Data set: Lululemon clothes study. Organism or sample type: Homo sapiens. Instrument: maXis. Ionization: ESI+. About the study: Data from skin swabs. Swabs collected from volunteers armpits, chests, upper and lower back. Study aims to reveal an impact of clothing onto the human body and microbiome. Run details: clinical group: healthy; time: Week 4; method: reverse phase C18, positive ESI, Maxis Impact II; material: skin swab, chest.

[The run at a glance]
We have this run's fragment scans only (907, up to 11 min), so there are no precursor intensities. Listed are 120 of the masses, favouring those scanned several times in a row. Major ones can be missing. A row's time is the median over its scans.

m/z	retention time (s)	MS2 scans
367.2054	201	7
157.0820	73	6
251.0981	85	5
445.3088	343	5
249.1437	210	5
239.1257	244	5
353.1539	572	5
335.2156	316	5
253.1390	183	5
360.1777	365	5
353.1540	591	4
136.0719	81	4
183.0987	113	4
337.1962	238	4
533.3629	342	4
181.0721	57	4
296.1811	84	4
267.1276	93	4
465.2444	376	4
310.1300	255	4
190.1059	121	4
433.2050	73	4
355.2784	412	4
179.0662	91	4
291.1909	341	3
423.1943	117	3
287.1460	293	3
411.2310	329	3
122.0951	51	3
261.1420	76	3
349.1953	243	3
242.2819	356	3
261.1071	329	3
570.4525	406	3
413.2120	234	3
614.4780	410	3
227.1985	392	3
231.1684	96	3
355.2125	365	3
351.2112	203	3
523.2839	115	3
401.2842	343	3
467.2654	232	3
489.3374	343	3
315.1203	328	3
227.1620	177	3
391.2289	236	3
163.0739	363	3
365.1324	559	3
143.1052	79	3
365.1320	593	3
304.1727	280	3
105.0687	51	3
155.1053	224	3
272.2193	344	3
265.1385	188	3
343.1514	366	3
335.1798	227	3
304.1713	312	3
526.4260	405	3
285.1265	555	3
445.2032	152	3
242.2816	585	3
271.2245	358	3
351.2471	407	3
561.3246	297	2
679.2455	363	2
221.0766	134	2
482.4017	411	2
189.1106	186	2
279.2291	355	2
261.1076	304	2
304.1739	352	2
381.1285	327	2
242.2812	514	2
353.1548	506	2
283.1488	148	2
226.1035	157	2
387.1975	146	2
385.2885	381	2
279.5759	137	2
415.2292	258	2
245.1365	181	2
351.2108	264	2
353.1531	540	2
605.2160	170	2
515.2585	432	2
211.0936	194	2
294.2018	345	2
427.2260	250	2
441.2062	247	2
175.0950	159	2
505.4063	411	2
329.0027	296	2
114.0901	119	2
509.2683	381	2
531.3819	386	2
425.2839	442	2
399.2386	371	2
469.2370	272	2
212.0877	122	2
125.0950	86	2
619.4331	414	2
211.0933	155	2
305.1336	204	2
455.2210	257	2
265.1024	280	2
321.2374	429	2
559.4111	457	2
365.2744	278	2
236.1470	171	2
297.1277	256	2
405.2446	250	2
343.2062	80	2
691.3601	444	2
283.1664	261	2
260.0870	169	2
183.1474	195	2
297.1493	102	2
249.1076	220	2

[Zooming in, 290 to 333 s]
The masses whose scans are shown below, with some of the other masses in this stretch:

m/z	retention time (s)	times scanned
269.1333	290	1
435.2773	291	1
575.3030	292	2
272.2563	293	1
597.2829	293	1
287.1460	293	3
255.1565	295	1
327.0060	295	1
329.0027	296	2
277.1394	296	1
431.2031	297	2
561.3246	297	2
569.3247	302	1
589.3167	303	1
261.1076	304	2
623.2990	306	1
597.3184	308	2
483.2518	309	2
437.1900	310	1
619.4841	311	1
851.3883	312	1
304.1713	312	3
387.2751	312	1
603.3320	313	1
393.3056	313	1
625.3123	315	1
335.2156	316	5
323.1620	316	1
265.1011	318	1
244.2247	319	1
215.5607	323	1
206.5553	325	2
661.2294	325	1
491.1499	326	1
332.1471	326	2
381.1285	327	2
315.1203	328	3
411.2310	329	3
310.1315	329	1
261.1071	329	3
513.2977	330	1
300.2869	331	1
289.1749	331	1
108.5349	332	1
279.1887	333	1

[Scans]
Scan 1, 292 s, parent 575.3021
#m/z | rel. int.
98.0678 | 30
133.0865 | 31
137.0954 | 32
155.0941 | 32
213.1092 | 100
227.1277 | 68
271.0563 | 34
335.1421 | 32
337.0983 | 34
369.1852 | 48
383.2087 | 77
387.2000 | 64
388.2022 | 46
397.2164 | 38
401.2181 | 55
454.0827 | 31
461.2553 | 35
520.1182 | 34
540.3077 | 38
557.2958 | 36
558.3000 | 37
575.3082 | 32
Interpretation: Composition C28H47O12+; not identified further. This scan alone may not settle the call. Much of the strong signal is not assigned to this ion.

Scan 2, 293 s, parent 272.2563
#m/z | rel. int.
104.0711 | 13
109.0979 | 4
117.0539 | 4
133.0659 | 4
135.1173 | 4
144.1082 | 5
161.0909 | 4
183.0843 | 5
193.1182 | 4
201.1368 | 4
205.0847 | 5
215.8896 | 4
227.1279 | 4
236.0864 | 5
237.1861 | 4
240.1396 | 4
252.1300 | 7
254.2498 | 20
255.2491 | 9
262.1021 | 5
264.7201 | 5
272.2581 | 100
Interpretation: Composition C16H34NO2+; not identified further. This scan alone may not settle the call.

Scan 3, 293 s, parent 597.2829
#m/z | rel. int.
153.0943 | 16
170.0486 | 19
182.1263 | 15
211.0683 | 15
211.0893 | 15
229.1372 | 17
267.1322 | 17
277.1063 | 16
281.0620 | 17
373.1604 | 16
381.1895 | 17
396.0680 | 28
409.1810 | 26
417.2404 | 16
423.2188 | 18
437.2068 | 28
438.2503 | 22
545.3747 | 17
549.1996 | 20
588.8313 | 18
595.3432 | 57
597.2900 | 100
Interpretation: Tentative composition C28H46NaO12+. Another ion of the same compound would help confirm this.
Assigned peaks:
m/z 597.2900 C28H46NaO12+ (precursor)
m/z 437.2068 C19H33O11+
m/z 409.1810 C19H30NaO8+
m/z 373.1604 C19H26NaO6+

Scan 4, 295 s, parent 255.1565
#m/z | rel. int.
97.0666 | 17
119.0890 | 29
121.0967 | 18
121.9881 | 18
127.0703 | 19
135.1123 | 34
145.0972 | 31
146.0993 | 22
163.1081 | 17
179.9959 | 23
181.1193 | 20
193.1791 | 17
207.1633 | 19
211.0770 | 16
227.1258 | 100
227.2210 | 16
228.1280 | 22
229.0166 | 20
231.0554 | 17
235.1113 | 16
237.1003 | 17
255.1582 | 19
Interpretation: Composition C14H23O4+; not identified further. This scan alone may not settle the call. Much of the strong signal is not assigned to this ion.

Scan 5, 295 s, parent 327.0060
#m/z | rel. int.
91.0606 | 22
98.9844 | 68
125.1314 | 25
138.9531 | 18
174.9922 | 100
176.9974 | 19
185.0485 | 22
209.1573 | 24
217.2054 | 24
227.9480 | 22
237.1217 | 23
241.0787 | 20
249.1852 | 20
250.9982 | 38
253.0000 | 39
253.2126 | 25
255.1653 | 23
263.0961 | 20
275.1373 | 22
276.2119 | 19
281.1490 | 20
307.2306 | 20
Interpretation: Composition C9H19Cl3O4P+; not identified further. This scan alone may not settle the call. Much of the strong signal is not assigned to this ion.

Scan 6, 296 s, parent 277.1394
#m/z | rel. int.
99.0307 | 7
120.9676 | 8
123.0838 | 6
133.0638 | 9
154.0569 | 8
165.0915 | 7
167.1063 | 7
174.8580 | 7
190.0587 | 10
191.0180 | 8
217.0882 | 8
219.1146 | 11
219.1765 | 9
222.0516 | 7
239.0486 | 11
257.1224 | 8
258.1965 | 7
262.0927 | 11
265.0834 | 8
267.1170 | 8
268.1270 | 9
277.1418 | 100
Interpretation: Composition C14H22NaO4+; not identified further. Another ion of the same compound would help confirm this.

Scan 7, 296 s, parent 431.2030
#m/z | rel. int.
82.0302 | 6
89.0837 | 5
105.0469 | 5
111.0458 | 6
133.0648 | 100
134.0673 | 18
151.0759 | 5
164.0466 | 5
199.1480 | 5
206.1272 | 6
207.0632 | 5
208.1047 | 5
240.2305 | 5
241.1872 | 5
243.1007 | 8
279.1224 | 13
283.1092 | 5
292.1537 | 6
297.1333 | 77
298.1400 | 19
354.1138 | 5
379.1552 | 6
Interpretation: Likely formula C24H30O7 ([M+H]+, ion C24H31O7+). This scan alone may not settle the call.
Assigned peaks:
m/z 379.1552 C23H23O5+
m/z 297.1333 C15H21O6+
m/z 283.1092 C21H15O+
m/z 279.1224 C15H19O5+
m/z 243.1007 C15H15O3+
m/z 207.0632 C11H11O4+
m/z 199.1480 C15H19+
m/z 151.0759 C9H11O2+
m/z 133.0648 C9H9O+
m/z 111.0458 C6H7O2+

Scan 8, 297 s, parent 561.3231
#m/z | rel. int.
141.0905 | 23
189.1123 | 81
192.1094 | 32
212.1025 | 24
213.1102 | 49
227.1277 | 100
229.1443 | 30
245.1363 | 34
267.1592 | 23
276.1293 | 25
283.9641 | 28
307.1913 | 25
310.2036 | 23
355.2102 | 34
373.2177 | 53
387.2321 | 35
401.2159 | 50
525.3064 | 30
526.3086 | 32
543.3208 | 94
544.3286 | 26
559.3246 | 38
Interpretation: Tentative composition C28H49O11+.
Assigned peaks:
m/z 543.3208 C28H47O10+
m/z 525.3064 C28H45O9+
m/z 401.2159 C20H33O8+
m/z 355.2102 C19H31O6+
m/z 307.1913 C18H27O4+
m/z 267.1592 C15H23O4+
m/z 245.1363 C12H21O5+
m/z 229.1443 C12H21O4+
m/z 227.1277 C12H19O4+
m/z 213.1102 C11H17O4+
m/z 189.1123 C9H17O4+
m/z 141.0905 C8H13O2+

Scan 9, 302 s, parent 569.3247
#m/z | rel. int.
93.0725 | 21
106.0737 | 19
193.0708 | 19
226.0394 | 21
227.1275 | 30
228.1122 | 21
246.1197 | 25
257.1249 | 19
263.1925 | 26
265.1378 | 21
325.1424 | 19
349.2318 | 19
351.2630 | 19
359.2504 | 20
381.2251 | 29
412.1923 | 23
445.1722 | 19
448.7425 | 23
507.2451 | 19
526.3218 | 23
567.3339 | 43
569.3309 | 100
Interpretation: Tentative composition C28H50NaO10+. Another ion of the same compound would help confirm this. Much of the strong signal is not assigned to this ion.

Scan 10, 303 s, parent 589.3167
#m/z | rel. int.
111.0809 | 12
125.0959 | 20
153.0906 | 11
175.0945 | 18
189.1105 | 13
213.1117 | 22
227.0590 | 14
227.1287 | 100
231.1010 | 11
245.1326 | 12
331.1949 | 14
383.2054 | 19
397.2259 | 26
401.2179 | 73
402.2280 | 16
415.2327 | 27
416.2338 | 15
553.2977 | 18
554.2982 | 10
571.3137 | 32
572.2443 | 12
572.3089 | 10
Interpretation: Tentative composition C29H49O12+.
Assigned peaks:
m/z 571.3137 C29H47O11+
m/z 553.2977 C29H45O10+
m/z 415.2327 C21H35O8+
m/z 401.2179 C20H33O8+
m/z 397.2259 C21H33O7+
m/z 383.2054 C20H31O7+
m/z 245.1326 C19H17+
m/z 231.1010 C14H15O3+
m/z 227.1287 C12H19O4+
m/z 213.1117 C11H17O4+
m/z 189.1105 C9H17O4+
m/z 175.0945 C8H15O4+
m/z 153.0906 C9H13O2+
m/z 125.0959 C8H13O+
m/z 111.0809 C7H11O+

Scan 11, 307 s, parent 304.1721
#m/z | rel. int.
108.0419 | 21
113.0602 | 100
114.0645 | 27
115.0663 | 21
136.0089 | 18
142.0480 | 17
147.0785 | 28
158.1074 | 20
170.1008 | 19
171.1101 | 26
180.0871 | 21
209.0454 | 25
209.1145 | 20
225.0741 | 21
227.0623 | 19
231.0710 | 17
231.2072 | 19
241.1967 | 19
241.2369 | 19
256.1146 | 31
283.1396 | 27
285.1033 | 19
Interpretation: Tentative composition C14H26NO6+. This scan alone may not settle the call. Much of the strong signal is not assigned to this ion.

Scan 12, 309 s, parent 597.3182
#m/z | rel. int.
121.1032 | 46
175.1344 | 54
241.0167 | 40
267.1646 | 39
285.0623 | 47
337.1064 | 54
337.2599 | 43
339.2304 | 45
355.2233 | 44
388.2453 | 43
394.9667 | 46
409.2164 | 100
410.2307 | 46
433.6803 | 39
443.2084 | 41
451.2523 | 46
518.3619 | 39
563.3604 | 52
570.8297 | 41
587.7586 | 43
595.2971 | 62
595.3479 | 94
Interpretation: Tentative composition C29H50NaO11+. Another ion of the same compound would help confirm this.

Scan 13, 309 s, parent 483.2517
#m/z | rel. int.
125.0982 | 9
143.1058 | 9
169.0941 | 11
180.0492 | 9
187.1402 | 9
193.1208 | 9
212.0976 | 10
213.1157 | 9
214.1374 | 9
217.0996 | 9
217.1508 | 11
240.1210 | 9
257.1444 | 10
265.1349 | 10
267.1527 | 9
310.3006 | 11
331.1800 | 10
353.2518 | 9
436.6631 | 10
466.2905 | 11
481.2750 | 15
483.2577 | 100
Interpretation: Tentative composition C23H40NaO9+. Another ion of the same compound would help confirm this.

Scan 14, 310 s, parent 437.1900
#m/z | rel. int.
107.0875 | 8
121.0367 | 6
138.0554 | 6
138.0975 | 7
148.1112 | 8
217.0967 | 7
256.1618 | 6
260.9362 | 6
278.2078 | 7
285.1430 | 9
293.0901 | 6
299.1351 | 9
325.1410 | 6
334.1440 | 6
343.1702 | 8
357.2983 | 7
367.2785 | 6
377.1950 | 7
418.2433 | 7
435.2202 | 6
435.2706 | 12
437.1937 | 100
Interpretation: Tentative composition C24H30NaO6+. Another ion of the same compound would help confirm this.

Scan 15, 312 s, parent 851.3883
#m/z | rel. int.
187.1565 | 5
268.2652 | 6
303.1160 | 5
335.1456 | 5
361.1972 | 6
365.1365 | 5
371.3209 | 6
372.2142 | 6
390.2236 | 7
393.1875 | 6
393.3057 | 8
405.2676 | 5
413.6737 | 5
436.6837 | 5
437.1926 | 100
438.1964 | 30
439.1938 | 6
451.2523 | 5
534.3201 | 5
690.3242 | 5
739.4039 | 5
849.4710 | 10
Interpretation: Tentative composition C48H60NaO12+. This scan alone may not settle the call.
Assigned peaks:
m/z 405.2676 C24H37O5+

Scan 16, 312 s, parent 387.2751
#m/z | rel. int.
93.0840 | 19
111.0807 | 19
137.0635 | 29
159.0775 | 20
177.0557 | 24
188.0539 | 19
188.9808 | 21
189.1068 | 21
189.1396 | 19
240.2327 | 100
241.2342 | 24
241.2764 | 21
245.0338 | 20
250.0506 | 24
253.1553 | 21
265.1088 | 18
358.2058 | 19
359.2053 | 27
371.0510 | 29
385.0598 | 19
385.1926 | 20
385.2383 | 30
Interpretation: Tentative composition C19H40NaO6+. Another ion of the same compound would help confirm this. Much of the strong signal is not assigned to this ion.

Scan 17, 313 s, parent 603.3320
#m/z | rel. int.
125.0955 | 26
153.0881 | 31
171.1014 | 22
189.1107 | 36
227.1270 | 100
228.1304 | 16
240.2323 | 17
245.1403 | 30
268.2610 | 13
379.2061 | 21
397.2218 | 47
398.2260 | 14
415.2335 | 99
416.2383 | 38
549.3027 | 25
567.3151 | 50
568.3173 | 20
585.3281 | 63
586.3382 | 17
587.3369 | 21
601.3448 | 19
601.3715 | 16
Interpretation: Tentative composition C30H51O12+.
Assigned peaks:
m/z 585.3281 C30H49O11+
m/z 567.3151 C30H47O10+
m/z 549.3027 C30H45O9+
m/z 415.2335 C21H35O8+
m/z 397.2218 C21H33O7+
m/z 245.1403 C12H21O5+
m/z 227.1270 C12H19O4+
m/z 189.1107 C9H17O4+
m/z 171.1014 C9H15O3+
m/z 125.0955 C8H13O+

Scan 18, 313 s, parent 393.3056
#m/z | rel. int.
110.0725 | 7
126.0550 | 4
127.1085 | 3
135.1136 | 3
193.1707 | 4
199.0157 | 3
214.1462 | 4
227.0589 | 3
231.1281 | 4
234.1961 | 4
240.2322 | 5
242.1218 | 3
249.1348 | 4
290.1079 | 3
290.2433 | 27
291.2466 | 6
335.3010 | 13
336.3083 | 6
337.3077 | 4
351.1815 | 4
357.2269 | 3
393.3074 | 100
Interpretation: [M+Na]+ of C21H42N2O3; a weak lead is Myristamidopropyl betaine, CCCCCCCCCCCCCC(=O)NCCC[N+](C)(C)CC(=O)[O-] or something close to it. This scan alone may not settle the call.
Assigned peaks:
m/z 393.3074 C21H42N2NaO3+ (precursor)
m/z 337.3077 C20H42NaO2+
m/z 335.3010 C19H40N2NaO+
m/z 290.2433 C17H33NNaO+
m/z 240.2322 C15H30NO+
m/z 193.1707 C12H21N2+
m/z 126.0550 C6H8NO2+

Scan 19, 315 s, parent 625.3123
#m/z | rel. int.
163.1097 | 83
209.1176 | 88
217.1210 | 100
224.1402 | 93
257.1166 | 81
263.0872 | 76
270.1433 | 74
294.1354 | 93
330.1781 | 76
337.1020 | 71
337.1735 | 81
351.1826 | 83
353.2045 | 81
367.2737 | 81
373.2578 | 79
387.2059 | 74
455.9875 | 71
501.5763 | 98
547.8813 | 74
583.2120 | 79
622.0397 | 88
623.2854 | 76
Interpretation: Tentative composition C30H50NaO12+. Another ion of the same compound would help confirm this.

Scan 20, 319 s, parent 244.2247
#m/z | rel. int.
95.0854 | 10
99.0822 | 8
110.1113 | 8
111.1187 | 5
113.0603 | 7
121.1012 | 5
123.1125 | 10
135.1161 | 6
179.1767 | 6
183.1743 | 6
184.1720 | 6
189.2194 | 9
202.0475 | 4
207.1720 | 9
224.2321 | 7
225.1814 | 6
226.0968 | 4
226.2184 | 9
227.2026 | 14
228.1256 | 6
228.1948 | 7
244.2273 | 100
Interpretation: Tentative composition C14H30NO2+. This scan alone may not settle the call.

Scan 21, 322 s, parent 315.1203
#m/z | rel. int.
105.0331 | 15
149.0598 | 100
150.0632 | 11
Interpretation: [M+H]+ of C18H18O5, probably Diethylene glycol dibenzoate, O=C(OCCOCCOC(=O)c1ccccc1)c1ccccc1. This scan alone may not settle the call.
Structure candidates for C18H18O5 [M+H]+, most likely first:
Diethylene glycol dibenzoate, O=C(OCCOCCOC(=O)c1ccccc1)c1ccccc1 (0.81)
not listed (0.19)
Assigned peaks:
m/z 149.0598 C9H9O2+
m/z 105.0331 C7H5O+ benzoyl

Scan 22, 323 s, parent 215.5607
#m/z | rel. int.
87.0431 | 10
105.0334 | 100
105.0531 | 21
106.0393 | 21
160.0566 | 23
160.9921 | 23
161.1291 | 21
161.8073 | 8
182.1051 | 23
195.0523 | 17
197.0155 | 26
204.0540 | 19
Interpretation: No formula scored well. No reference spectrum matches.

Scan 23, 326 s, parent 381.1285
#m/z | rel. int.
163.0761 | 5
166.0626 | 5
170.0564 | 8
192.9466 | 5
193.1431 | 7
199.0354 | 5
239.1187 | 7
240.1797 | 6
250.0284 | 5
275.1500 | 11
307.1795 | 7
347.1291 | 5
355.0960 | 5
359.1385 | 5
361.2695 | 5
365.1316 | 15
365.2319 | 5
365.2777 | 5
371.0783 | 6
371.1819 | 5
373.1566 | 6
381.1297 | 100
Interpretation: Tentative composition C20H22NaO6+. Another ion of the same compound would help confirm this.

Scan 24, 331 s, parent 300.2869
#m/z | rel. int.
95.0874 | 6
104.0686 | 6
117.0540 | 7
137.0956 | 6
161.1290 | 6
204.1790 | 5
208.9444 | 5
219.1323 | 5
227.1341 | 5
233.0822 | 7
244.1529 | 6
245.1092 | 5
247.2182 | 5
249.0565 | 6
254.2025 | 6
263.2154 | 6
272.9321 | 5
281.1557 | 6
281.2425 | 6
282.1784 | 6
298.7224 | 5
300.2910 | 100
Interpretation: Tentative composition C18H38NO2+. This scan alone may not settle the call.

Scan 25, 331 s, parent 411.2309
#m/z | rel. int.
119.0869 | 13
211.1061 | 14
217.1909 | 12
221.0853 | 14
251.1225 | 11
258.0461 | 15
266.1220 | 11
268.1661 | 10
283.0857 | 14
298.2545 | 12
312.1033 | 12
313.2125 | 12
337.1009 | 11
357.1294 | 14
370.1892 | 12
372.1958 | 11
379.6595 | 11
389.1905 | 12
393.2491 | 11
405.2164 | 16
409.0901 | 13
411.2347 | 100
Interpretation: Tentative composition C20H36NaO7+. Another ion of the same compound would help confirm this. Much of the strong signal is not assigned to this ion.

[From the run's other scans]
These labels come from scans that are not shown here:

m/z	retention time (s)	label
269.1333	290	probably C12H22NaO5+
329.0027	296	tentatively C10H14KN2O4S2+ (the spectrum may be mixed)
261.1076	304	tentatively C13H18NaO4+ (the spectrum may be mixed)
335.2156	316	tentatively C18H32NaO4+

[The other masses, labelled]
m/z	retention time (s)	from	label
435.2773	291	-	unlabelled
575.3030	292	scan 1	probably C28H47O12+ (the spectrum may be mixed)
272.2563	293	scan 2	probably C16H34NO2+
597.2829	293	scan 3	tentatively C28H46NaO12+
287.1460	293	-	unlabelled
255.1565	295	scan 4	probably C14H23O4+ (the spectrum may be mixed)
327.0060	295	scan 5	probably C9H19Cl3O4P+ (the spectrum may be mixed)
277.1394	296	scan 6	probably C14H22NaO4+
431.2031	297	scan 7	probably C24H30O7 [M+H]+
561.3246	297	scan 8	tentatively C28H49O11+
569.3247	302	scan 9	tentatively C28H50NaO10+ (the spectrum may be mixed)
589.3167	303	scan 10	tentatively C29H49O12+
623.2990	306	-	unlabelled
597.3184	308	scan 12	tentatively C29H50NaO11+
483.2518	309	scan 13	tentatively C23H40NaO9+
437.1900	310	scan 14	tentatively C24H30NaO6+
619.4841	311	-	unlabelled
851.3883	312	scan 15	tentatively C48H60NaO12+
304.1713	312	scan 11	tentatively C14H26NO6+ (the spectrum may be mixed)
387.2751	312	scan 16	tentatively C19H40NaO6+ (the spectrum may be mixed)
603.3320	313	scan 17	tentatively C30H51O12+
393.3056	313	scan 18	tentatively Myristamidopropyl betaine or an isomer, C21H42N2O3 [M+Na]+, usually a lab contaminant
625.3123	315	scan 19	tentatively C30H50NaO12+
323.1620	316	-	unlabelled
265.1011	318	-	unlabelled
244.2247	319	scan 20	tentatively C14H30NO2+
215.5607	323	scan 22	unlabelled
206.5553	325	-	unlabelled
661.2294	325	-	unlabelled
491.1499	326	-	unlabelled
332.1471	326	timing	probably [M+NH4]+ of the molecule that gives 315.1203 (likely Diethylene glycol dibenzoate), usually a lab contaminant
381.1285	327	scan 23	tentatively C20H22NaO6+
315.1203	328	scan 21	likely Diethylene glycol dibenzoate, C18H18O5 [M+H]+, usually a lab contaminant
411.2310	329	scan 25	tentatively C20H36NaO7+ (the spectrum may be mixed)
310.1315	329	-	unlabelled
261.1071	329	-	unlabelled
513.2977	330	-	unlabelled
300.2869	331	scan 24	tentatively C18H38NO2+
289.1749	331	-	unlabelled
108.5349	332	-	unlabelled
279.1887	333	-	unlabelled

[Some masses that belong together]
- At 328 s, 2 masses probably come from one molecule, likely Diethylene glycol dibenzoate (C18H18O5), usually a lab contaminant: 315.1203 [M+H]+ and 332.1471 [M+NH4]+.